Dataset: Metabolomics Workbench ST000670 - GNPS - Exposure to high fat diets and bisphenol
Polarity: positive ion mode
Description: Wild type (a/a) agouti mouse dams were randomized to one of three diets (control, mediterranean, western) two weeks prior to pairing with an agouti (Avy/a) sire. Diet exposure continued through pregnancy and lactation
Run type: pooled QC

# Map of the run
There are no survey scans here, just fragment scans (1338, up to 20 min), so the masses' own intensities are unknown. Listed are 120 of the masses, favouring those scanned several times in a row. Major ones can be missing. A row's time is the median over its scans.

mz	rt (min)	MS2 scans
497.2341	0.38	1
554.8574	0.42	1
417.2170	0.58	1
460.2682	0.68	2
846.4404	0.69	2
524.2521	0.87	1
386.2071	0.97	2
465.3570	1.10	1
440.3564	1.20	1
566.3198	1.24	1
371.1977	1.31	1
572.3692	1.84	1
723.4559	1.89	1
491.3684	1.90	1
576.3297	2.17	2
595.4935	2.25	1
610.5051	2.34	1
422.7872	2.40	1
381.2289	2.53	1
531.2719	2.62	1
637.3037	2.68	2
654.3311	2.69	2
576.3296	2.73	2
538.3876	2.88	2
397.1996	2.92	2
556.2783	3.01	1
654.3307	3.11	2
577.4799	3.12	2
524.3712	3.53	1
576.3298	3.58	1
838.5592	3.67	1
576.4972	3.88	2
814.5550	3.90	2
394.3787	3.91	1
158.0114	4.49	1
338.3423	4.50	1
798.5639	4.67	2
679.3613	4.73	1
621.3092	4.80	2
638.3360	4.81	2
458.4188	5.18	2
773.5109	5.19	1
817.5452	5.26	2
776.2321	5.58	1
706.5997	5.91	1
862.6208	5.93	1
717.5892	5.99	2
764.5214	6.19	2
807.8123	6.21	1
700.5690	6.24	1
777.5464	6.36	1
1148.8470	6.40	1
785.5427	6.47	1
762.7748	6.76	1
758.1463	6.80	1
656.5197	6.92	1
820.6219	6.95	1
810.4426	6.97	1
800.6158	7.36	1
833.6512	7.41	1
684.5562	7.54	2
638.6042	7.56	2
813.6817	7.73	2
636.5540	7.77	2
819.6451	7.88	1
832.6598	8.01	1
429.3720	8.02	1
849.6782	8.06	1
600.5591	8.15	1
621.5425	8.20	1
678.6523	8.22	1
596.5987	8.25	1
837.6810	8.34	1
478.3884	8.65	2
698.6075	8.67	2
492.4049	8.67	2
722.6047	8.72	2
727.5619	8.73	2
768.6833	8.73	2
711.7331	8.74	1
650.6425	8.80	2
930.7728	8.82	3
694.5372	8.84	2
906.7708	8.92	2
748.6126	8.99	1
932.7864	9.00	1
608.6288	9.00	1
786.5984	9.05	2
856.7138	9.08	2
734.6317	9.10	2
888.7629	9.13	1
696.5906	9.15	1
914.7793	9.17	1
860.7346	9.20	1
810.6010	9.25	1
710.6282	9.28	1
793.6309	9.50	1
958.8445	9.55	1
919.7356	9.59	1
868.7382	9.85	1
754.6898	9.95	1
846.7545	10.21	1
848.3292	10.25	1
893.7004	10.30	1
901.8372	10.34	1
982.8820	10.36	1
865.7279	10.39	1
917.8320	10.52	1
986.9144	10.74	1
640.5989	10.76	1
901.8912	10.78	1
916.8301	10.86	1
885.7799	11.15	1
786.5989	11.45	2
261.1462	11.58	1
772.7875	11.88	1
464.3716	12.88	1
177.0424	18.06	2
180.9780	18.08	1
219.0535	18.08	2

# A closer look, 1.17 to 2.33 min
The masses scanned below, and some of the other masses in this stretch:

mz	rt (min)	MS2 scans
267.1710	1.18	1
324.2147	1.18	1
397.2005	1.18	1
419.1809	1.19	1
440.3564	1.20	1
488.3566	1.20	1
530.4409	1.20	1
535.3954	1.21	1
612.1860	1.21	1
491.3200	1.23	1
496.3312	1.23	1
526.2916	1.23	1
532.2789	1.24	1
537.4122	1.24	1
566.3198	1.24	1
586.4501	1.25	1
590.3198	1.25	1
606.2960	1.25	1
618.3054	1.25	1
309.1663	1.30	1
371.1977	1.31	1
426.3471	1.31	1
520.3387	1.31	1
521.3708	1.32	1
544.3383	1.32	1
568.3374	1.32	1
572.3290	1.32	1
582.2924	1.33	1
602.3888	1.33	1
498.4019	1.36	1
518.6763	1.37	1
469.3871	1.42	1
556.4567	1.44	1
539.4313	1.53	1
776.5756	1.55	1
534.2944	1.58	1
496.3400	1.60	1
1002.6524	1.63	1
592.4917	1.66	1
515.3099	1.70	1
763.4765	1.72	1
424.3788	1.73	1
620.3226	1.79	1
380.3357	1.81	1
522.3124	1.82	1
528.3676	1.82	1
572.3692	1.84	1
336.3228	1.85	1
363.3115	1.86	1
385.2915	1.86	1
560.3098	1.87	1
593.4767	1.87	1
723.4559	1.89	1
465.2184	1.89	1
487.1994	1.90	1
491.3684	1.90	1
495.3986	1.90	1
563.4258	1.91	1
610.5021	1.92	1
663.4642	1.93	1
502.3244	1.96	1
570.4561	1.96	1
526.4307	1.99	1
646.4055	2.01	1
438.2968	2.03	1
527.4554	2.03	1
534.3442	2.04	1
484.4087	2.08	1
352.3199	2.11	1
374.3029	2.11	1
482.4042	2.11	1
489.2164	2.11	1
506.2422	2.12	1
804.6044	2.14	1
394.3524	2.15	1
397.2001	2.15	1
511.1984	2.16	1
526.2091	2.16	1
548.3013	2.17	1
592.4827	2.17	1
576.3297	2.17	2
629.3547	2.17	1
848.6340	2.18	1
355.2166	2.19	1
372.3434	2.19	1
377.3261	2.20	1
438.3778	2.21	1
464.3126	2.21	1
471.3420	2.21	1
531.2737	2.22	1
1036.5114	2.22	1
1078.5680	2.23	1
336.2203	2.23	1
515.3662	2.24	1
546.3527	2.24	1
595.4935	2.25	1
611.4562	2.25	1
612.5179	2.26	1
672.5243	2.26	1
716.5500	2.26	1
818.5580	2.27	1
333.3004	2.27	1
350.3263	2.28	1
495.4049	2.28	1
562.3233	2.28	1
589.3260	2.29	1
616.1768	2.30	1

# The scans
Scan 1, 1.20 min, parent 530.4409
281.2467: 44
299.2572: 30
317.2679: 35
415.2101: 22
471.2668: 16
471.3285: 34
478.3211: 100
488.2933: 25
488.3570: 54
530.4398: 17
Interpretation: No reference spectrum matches. No formula scored well.

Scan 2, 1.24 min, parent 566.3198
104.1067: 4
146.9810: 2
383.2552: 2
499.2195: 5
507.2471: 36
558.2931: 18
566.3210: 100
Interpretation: Ion C28H50NNaO7P+, likely [M+Na]+ of C28H50NO7P; structure open. Class: Glycerophospholipids.
Fragment ions:
  566.3210 precursor
  507.2471 C25H41NaO7P+ (C3H9N lost)
  146.9810 C2H5NaO4P+
  104.1067 C5H14NO+

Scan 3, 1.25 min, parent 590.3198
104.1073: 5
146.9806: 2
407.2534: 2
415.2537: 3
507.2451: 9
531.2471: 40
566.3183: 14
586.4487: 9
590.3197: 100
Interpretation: A weak lead: LPC 22:6, C30H50NO7P, [M+Na]+.
Fragment ions:
  590.3197 precursor
  531.2471 C27H41NaO7P+ (C3H9N lost)
  104.1073 C5H14NO+

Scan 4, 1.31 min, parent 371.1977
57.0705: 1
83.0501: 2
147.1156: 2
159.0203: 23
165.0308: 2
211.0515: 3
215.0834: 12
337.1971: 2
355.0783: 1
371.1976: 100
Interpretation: Likely metal adduct ion.

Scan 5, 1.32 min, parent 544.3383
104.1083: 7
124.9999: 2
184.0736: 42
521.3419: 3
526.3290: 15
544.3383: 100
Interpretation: Appears at about the same time as scan 2, and the two masses fit one molecule, C28H50NO7P, as [M+Na]+ there and [M+H]+ here. Lipid: LPC 20:4 (C28H50NO7P, [M+H]+).
Fragment ions:
  544.3383 precursor
  526.3290 C28H49NO6P+ (H2O lost)
  184.0736 C5H15NO4P+
  124.9999 C2H6O4P+

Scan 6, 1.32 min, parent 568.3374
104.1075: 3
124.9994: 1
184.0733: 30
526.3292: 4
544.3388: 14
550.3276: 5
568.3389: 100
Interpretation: Elutes with scan 3, and the two masses fit one molecule, C30H50NO7P, as [M+Na]+ there and [M+H]+ here. Level 3: LPC 22:6 | C30H50NO7P | [M+H]+.
Fragment ions:
  568.3389 precursor
  550.3276 C30H49NO6P+ (H2O lost)
  526.3292 C28H49NO6P+ (C2H2O lost)
  184.0733 C5H15NO4P+
  124.9994 C2H6O4P+
  104.1075 C5H14NO+

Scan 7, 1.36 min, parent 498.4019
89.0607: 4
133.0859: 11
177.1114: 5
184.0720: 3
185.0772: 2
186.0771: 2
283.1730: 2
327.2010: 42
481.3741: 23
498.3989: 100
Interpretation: Ion C25H56NO8+, likely [M+NH4]+ of C25H52O8; structure open. Class: Organooxygen compounds.
Fragment ions:
  498.3989 precursor
  481.3741 C25H53O8+ (NH3 lost)
  327.2010 C14H31O8+
  186.0771 C8H12NO4+
  177.1114 C8H17O4+
  133.0859 C6H13O3+
  89.0607 C4H9O2+

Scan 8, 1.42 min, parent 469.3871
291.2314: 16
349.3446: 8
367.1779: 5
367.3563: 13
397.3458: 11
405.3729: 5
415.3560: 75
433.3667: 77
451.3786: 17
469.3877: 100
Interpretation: Ion formula C28H53O5+; adduct and structure open.
Fragment ions:
  469.3877 precursor
  451.3786 C28H51O4+ (H2O lost)
  433.3667 C28H49O3+ (2 H2O lost)
  415.3560 C28H47O2+ (3 H2O lost)
  405.3729 C27H49O2+ (CH2O2 + H2O lost)
  397.3458 C28H45O+
  367.3563 C24H47O2+
  349.3446 C24H45O+

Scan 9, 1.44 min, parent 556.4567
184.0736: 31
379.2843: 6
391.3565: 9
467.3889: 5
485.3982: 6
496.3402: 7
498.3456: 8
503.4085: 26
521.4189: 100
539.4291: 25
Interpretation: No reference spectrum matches. No formula scored well. Precursor loses NH3 to 539.4291, H2O + NH3 to 521.4189.

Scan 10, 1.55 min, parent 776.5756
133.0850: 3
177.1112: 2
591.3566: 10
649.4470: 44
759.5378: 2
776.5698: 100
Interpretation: Tentative composition C38H82NO14+. A better scan would help confirm this.

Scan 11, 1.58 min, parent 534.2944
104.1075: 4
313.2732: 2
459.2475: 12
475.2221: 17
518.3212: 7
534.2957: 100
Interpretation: A weak lead: LPC 16:0, C24H50NO7P, [M+K]+.
Fragment ions:
  534.2957 precursor
  475.2221 C21H41KO7P+ (C3H9N lost)
  313.2732 C19H37O3+
  104.1075 C5H14NO+

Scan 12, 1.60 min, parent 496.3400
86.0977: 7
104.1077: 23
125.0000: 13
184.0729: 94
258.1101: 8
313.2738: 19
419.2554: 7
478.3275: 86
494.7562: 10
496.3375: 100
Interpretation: Appears at about the same time as scan 11, and together they fit one molecule, C24H50NO7P, as [M+K]+ there and [M+H]+ here. lysophosphatidylcholine; LPC 16:0; C24H50NO7P; [M+H]+. Branching and the place of the chain on the backbone are not determined.
Fragment ions:
  496.3375 precursor
  478.3275 C24H49NO6P+ (H2O lost)
  419.2554 C21H40O6P+
  313.2738 C19H37O3+
  258.1101 C8H21NO6P+
  184.0729 C5H15NO4P+
  125.0000 C2H6O4P+
  104.1077 C5H14NO+

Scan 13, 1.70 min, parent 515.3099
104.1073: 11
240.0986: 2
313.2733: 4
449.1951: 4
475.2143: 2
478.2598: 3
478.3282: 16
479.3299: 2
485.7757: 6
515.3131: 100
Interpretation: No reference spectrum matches. No formula scored well. By mass alone: 104.1073 C5H14NO+. Commonly read as 104.1073 (choline), though other structures fit.

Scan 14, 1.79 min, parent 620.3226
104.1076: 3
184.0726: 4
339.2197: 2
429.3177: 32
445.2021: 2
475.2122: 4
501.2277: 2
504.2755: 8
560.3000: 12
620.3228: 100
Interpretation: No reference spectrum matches. Ranked ion formulas (unconfirmed): C36H46NO8+, score 0.10. By mass alone: 104.1076 C5H14NO+.

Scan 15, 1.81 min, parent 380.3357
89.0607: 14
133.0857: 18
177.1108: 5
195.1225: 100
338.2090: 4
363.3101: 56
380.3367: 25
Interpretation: Likely 3,6,9,12-Tetraoxatetracosan-1-ol, CCCCCCCCCCCCOCCOCCOCCOCCO or a close isomer (C20H42O5, [M+NH4]+). Class: Organooxygen compounds.
Fragment ions:
  380.3367 precursor
  363.3101 C20H43O5+ (NH3 lost)
  195.1225 C8H19O5+

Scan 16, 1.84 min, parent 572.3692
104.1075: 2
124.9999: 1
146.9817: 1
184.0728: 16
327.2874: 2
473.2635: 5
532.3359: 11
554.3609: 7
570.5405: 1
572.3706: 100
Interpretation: Probably LPC 22:4, C30H54NO7P, as [M+H]+.
Fragment ions:
  572.3706 precursor
  554.3609 C30H53NO6P+ (H2O lost)
  184.0728 C5H15NO4P+
  124.9999 C2H6O4P+
  104.1075 C5H14NO+

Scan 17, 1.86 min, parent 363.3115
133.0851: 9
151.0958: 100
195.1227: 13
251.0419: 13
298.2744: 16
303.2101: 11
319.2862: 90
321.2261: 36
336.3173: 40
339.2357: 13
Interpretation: Comes out with scan 15, and together they fit one molecule, C20H42O5, as [M+NH4]+ there and [M+H]+ here. That would make the ion C20H43O5+.
Fragment ions:
  319.2862 C18H39O4+ (C2H4O lost)
  195.1227 C8H19O5+
  151.0958 C6H15O4+

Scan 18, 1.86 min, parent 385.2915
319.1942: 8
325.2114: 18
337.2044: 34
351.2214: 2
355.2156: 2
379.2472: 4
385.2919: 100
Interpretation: Comes out with scan 15, and together they fit one molecule, C20H42O5, as [M+NH4]+ there and [M+Na]+ here. That would make the ion C20H42NaO5+.

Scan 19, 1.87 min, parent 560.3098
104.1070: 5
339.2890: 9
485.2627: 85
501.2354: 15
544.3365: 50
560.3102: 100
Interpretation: Ion formula C26H52KNO7P+; adduct and structure open. A better scan would help confirm this.

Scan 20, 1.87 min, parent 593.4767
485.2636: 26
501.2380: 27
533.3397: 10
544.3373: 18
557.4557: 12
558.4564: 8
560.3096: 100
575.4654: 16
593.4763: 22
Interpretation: Tentative composition C36H65O6+. Some main peaks are unassigned, so the spectrum may be mixed.

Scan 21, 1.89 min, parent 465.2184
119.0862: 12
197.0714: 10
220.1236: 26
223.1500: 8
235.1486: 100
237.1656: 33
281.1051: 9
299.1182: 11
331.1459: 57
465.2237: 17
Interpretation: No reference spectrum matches. No formula scored well. By mass alone: 119.0862 C9H11+.

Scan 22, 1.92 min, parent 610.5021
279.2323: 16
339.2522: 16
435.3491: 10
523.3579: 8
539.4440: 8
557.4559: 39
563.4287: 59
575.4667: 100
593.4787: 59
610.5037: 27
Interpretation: Ion C36H68NO6+, likely [M+NH4]+ of C36H64O6; structure open.
Fragment ions:
  610.5037 precursor
  593.4787 C36H65O6+ (NH3 lost)
  575.4667 C36H63O5+ (H2O + NH3 lost)
  557.4559 C36H61O4+ (2 H2O + NH3 lost)
  539.4440 C36H59O3+
  435.3491 C27H47O4+
  339.2522 C20H35O4+
  279.2323 C18H31O2+

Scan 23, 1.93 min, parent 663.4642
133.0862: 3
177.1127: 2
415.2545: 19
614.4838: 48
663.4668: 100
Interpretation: Tentative composition C33H68NaO11+. This ion alone may not settle the call.

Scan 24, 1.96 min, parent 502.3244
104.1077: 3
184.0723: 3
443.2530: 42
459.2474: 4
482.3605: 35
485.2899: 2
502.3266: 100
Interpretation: A weak lead: LPC O-16:1, C24H50NO6P, [M+Na]+.
Fragment ions:
  502.3266 precursor
  443.2530 C21H41NaO6P+ (C3H9N lost)
  104.1077 C5H14NO+

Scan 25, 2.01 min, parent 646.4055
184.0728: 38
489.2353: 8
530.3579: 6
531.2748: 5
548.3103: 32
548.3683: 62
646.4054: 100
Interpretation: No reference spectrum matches. Ranked ion formulas (unconfirmed): C35H56N3O8+, score 0.08.

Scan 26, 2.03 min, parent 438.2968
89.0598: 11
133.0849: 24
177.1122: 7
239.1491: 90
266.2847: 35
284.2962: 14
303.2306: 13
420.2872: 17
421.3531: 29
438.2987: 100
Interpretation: Tentative composition C21H45NO6P+.

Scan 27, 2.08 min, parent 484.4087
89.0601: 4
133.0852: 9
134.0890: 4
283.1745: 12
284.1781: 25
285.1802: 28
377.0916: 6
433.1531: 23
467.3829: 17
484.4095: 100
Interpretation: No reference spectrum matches. No formula scored well. Precursor loses NH3 to 467.3829. By mass alone: 89.0601 C4H9O2+.

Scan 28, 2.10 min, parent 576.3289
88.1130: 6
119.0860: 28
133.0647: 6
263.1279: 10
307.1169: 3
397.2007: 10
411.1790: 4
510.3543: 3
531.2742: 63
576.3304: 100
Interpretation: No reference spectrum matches. Ranked ion formulas (unconfirmed): C28H51NO9P+, score 0.52. Top candidate: [M+H]+ of C28H50NO9P. Assuming C28H51NO9P+: fragment formulas: 531.2742 C26H44O9P+, 411.1790 C17H32O9P+, 397.2007 C17H34O8P+, 263.1279 C15H19O4+, 133.0647 C9H9O+, 119.0860 C9H11+, 88.1130 C5H14N+. Precursor loses C2H7N to 531.2742.

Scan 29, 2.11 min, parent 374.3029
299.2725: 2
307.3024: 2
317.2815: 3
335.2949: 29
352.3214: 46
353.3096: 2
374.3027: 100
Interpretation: Ion formula C22H41NNaO2+; adduct and structure open. This ion alone may not settle the call.

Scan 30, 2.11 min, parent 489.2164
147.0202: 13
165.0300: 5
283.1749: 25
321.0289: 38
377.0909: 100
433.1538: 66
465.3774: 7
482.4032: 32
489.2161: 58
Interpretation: Tentative composition C23H39O7P2+. This ion alone may not settle the call.
Fragment ions:
  489.2161 precursor
  433.1538 C19H31O7P2+ (C4H8 lost)
  377.0909 C15H23O7P2+
  321.0289 C11H15O7P2+
  147.0202 C5H8O3P+

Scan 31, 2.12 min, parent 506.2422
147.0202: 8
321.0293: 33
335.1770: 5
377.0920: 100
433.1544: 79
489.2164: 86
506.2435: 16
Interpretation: Ion C23H42NO7P2+, likely [M+NH4]+ of C23H38O7P2; structure open.
Fragment ions:
  506.2435 precursor
  489.2164 C23H39O7P2+ (NH3 lost)
  433.1544 C19H31O7P2+ (C4H11N lost)
  377.0920 C15H23O7P2+
  321.0293 C11H15O7P2+
  147.0202 C5H8O3P+
Possible structures for C23H38O7P2 [M+NH4]+ (probability):
  18% CC(C)(C)c1cc(C(C)(C)C)c(OP2OCC3(CO2)COP(=O)(O)OC3)c(C(C)(C)C)c1 (in silico)
  82% other

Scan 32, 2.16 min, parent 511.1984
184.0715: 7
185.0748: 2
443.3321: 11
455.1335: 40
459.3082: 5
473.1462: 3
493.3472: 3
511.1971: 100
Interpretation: Comes out with scan 31, and together they fit one molecule, C23H38O7P2, as [M+NH4]+ there and [M+Na]+ here. The ion is then C23H38NaO7P2+.
Fragment ions:
  511.1971 precursor
  455.1335 C19H30NaO7P2+ (C4H8 lost)

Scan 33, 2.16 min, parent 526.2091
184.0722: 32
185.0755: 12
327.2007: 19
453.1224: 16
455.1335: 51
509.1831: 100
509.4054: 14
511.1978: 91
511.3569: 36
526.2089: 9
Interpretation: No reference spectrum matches. No formula scored well. Precursor loses NH3 to 509.1831.

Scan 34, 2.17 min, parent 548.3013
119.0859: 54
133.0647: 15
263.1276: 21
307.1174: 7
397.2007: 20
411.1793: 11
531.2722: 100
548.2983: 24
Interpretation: Ion C33H42NO6+, likely [M+NH4]+ of C33H38O6; structure open.
Fragment ions:
  548.2983 precursor
  531.2722 C33H39O6+ (NH3 lost)
  411.1793 C24H27O6+
  397.2007 C24H29O5+
  307.1174 C16H19O6+
  263.1276 C15H19O4+
  133.0647 C9H9O+
  119.0859 C9H11+

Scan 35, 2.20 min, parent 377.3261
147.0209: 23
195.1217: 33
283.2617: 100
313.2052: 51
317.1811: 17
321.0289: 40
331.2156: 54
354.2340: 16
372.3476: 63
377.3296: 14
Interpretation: Tentative composition C21H45O5+. A better scan would help confirm this.

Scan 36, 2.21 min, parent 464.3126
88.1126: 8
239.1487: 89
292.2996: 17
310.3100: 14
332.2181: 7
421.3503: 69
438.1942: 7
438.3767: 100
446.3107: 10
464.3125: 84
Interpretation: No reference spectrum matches. No formula scored well. By mass alone: 88.1126 C5H14N+.

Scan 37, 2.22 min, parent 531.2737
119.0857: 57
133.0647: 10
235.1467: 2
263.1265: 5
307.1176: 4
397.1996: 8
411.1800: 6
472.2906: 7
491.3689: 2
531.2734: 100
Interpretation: Comes out with scan 34, and together they fit one molecule, C33H38O6, as [M+NH4]+ there and [M+H]+ here. That would make the ion C33H39O6+.
Fragment ions:
  531.2734 precursor
  411.1800 C24H27O6+
  397.1996 C24H29O5+
  307.1176 C16H19O6+
  263.1265 C15H19O4+
  133.0647 C9H9O+
  119.0857 C9H11+

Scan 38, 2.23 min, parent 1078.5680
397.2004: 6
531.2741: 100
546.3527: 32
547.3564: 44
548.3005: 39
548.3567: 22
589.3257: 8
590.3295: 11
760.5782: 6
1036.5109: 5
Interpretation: Elutes with scan 34, and together they fit one molecule, C33H38O6, as [M+NH4]+ there and [2M+NH4]+ here. That would make the ion C66H80NO12+.

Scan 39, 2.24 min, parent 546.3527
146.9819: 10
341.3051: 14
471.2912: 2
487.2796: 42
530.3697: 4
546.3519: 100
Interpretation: Probably LPC 18:0, C26H54NO7P, as [M+Na]+.
Fragment ions:
  546.3519 precursor
  487.2796 C23H45NaO7P+ (C3H9N lost)
  341.3051 C21H41O3+
  146.9819 C2H5NaO4P+

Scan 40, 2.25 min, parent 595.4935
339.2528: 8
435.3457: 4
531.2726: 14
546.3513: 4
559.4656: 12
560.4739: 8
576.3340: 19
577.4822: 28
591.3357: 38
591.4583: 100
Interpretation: Tentative composition C36H67O6+. Some main peaks are unassigned, so the spectrum may be mixed.

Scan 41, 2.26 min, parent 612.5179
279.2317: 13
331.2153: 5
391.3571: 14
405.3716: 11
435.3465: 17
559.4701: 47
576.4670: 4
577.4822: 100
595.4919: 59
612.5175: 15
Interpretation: Ion C36H70NO6+, likely [M+NH4]+ of C36H66O6; structure open.
Fragment ions:
  612.5175 precursor
  595.4919 C36H67O6+ (NH3 lost)
  577.4822 C36H65O5+ (H2O + NH3 lost)
  559.4701 C36H63O4+ (2 H2O + NH3 lost)
  405.3716 C27H49O2+
  391.3571 C26H47O2+
  279.2317 C18H31O2+

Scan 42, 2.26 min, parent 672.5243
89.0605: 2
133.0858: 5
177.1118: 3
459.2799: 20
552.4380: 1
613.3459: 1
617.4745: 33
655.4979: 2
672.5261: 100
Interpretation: Ion C34H74NO11+, likely [M+NH4]+ of C34H70O11; structure open.

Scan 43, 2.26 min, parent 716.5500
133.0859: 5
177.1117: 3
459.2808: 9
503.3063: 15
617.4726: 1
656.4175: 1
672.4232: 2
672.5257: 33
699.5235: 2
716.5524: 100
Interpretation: Tentative composition C36H78NO12+.

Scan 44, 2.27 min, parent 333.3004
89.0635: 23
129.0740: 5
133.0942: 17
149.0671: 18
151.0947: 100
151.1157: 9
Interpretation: Tentative composition C19H41O4+. Some main peaks are unassigned, so the spectrum may be mixed.

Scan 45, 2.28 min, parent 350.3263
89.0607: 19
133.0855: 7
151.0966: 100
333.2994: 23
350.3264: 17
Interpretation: [M+NH4]+ of C19H40O4; a weak lead is 2-[2-(2-tridecoxyethoxy)ethoxy]ethanol, CCCCCCCCCCCCCOCCOCCOCCO or something close to it. Class: Organooxygen compounds.
Fragment ions:
  350.3264 precursor
  333.2994 C19H41O4+ (NH3 lost)
  151.0966 C6H15O4+

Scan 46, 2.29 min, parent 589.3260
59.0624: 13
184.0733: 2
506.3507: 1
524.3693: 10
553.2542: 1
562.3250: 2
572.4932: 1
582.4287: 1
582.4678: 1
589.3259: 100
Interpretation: Tentative composition C35H45N2O6+. This ion alone may not settle the call.

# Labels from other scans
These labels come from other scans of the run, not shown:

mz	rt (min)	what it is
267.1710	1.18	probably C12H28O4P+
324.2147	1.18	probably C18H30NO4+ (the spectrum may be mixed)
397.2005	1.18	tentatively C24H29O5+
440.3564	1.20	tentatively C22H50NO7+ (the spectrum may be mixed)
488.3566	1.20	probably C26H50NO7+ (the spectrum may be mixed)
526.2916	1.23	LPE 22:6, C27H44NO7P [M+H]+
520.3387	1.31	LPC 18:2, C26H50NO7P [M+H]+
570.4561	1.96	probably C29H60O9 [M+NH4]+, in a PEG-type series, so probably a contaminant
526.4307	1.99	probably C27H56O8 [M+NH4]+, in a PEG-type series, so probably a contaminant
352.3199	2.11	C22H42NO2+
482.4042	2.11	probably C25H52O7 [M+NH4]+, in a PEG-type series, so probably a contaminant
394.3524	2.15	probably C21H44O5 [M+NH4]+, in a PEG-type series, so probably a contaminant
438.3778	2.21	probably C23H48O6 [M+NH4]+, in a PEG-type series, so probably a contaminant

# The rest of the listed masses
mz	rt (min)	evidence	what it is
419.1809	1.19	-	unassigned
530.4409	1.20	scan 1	unassigned
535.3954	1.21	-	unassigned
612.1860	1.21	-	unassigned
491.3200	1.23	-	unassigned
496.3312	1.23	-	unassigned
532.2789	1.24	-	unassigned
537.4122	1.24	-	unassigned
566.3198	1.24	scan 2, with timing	probably [M+Na]+ of the molecule that gives 544.3383 (LPC 20:4)
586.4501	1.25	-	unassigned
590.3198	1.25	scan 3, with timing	probably [M+Na]+ of the molecule that gives 568.3374 (LPC 22:6)
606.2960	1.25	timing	probably [M+K]+ of the molecule that gives 568.3374 (LPC 22:6)
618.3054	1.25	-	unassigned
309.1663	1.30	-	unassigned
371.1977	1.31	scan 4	probably a metal adduct ion
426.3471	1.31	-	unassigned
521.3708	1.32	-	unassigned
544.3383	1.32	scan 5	LPC 20:4, C28H50NO7P [M+H]+
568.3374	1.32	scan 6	LPC 22:6, C30H50NO7P [M+H]+
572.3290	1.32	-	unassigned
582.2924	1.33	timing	probably [M+K]+ of the molecule that gives 544.3383 (LPC 20:4)
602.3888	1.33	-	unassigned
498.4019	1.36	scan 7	probably C25H52O8 [M+NH4]+
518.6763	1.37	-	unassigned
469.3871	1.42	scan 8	C28H53O5+
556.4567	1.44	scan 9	unassigned
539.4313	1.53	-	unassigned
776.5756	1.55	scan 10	tentatively C38H82NO14+
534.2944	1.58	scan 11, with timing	probably [M+K]+ of the molecule that gives 496.3400 (LPC 16:0)
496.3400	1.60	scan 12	LPC 16:0, C24H50NO7P [M+H]+
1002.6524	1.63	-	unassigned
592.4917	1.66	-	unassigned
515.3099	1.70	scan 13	unassigned
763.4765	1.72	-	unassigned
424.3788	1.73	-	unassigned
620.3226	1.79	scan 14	unassigned
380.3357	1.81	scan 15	likely 3,6,9,12-Tetraoxatetracosan-1-ol or an isomer, C20H42O5 [M+NH4]+, usually a lab contaminant
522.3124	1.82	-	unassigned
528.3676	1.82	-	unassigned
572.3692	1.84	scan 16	likely LPC 22:4, C30H54NO7P [M+H]+
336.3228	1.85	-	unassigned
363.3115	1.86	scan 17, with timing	probably [M+H]+ of the molecule that gives 380.3357 (likely 3,6,9,12-Tetraoxatetracosan-1-ol or an isomer), usually a lab contaminant
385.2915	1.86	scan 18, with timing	probably [M+Na]+ of the molecule that gives 380.3357 (likely 3,6,9,12-Tetraoxatetracosan-1-ol or an isomer), usually a lab contaminant
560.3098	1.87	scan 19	probably C26H52KNO7P+
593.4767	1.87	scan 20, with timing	probably [M+H]+ of the molecule that gives 610.5021 (C36H64O6)
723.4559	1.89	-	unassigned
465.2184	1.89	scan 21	unassigned
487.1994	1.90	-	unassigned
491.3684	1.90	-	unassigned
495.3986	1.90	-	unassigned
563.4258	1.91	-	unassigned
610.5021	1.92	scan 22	probably C36H64O6 [M+NH4]+
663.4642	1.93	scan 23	tentatively C33H68NaO11+
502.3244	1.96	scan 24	tentatively LPC O-16:1, C24H50NO6P [M+Na]+
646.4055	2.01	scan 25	unassigned
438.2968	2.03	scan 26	tentatively C21H45NO6P+
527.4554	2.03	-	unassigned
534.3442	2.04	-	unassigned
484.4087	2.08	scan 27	unassigned
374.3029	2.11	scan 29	probably C22H41NNaO2+
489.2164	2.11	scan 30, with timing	probably [M+H]+ of the molecule that gives 506.2422 (C23H38O7P2)
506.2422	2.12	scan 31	probably C23H38O7P2 [M+NH4]+
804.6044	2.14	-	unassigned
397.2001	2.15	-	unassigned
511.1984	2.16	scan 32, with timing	probably [M+Na]+ of the molecule that gives 506.2422 (C23H38O7P2)
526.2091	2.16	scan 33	unassigned
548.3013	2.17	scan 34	probably C33H38O6 [M+NH4]+
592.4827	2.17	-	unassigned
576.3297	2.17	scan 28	unassigned
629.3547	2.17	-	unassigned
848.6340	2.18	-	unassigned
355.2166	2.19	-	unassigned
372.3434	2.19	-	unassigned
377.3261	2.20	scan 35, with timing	probably [M+H]+ of the molecule that gives 394.3524 (C21H44O5), in a PEG-type series, so probably a contaminant
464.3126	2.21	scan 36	unassigned
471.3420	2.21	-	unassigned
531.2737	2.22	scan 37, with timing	probably [M+H]+ of the molecule that gives 548.3013 (C33H38O6)
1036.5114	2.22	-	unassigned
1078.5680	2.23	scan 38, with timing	probably [2M+NH4]+ of the molecule that gives 548.3013 (C33H38O6)
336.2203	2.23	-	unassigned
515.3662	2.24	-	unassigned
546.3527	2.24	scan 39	likely LPC 18:0, C26H54NO7P [M+Na]+
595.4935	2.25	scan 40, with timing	probably [M+H]+ of the molecule that gives 612.5179 (C36H66O6)
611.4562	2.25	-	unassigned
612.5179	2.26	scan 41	probably C36H66O6 [M+NH4]+
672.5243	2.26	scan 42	probably C34H70O11 [M+NH4]+
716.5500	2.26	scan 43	tentatively C36H78NO12+
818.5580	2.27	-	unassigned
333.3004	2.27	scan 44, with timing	probably [M+H]+ of the molecule that gives 350.3263 (tentatively 2-[2-(2-tridecoxyethoxy)ethoxy]ethanol or an isomer), usually a lab contaminant
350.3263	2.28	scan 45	tentatively 2-[2-(2-tridecoxyethoxy)ethoxy]ethanol or an isomer, C19H40O4 [M+NH4]+, usually a lab contaminant
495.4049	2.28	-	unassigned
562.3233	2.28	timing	probably [M+K]+ of the molecule that gives 546.3527 (likely LPC 18:0)
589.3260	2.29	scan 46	tentatively C35H45N2O6+
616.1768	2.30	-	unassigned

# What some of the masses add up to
- At 1.32 min, 3 masses probably come from one molecule, LPC 20:4 (C28H50NO7P): 544.3383 [M+H]+, 566.3198 [M+Na]+ and 582.2924 [M+K]+.
- At 1.32 min, 3 masses probably come from one molecule, LPC 22:6 (C30H50NO7P): 568.3374 [M+H]+, 590.3198 [M+Na]+ and 606.2960 [M+K]+.
- At 1.60 min, 2 masses probably come from one molecule, LPC 16:0 (C24H50NO7P): 496.3400 [M+H]+ and 534.2944 [M+K]+.
- At 1.81 min, 3 masses probably come from one molecule, likely 3,6,9,12-Tetraoxatetracosan-1-ol or an isomer (C20H42O5), usually a lab contaminant: 380.3357 [M+NH4]+, 363.3115 [M+H]+ and 385.2915 [M+Na]+.
- At 1.92 min, 2 masses probably come from one molecule, C36H64O6: 610.5021 [M+NH4]+ and 593.4767 [M+H]+.
- At 2.12 min, 3 masses probably come from one molecule, C23H38O7P2: 506.2422 [M+NH4]+, 489.2164 [M+H]+ and 511.1984 [M+Na]+.
- At 2.15 min, 2 masses probably come from one molecule, C21H44O5, in a PEG-type series, so probably a contaminant: 394.3524 [M+NH4]+ and 377.3261 [M+H]+.
- At 2.17 min, 3 masses probably come from one molecule, C33H38O6: 548.3013 [M+NH4]+, 531.2737 [M+H]+ and 1078.5680 [2M+NH4]+.
- At 2.24 min, 2 masses probably come from one molecule, likely LPC 18:0 (C26H54NO7P): 546.3527 [M+Na]+ and 562.3233 [M+K]+.
- At 2.26 min, 2 masses probably come from one molecule, C36H66O6: 612.5179 [M+NH4]+ and 595.4935 [M+H]+.
- At 2.28 min, 2 masses probably come from one molecule, tentatively 2-[2-(2-tridecoxyethoxy)ethoxy]ethanol or an isomer (C19H40O4), usually a lab contaminant: 350.3263 [M+NH4]+ and 333.3004 [M+H]+.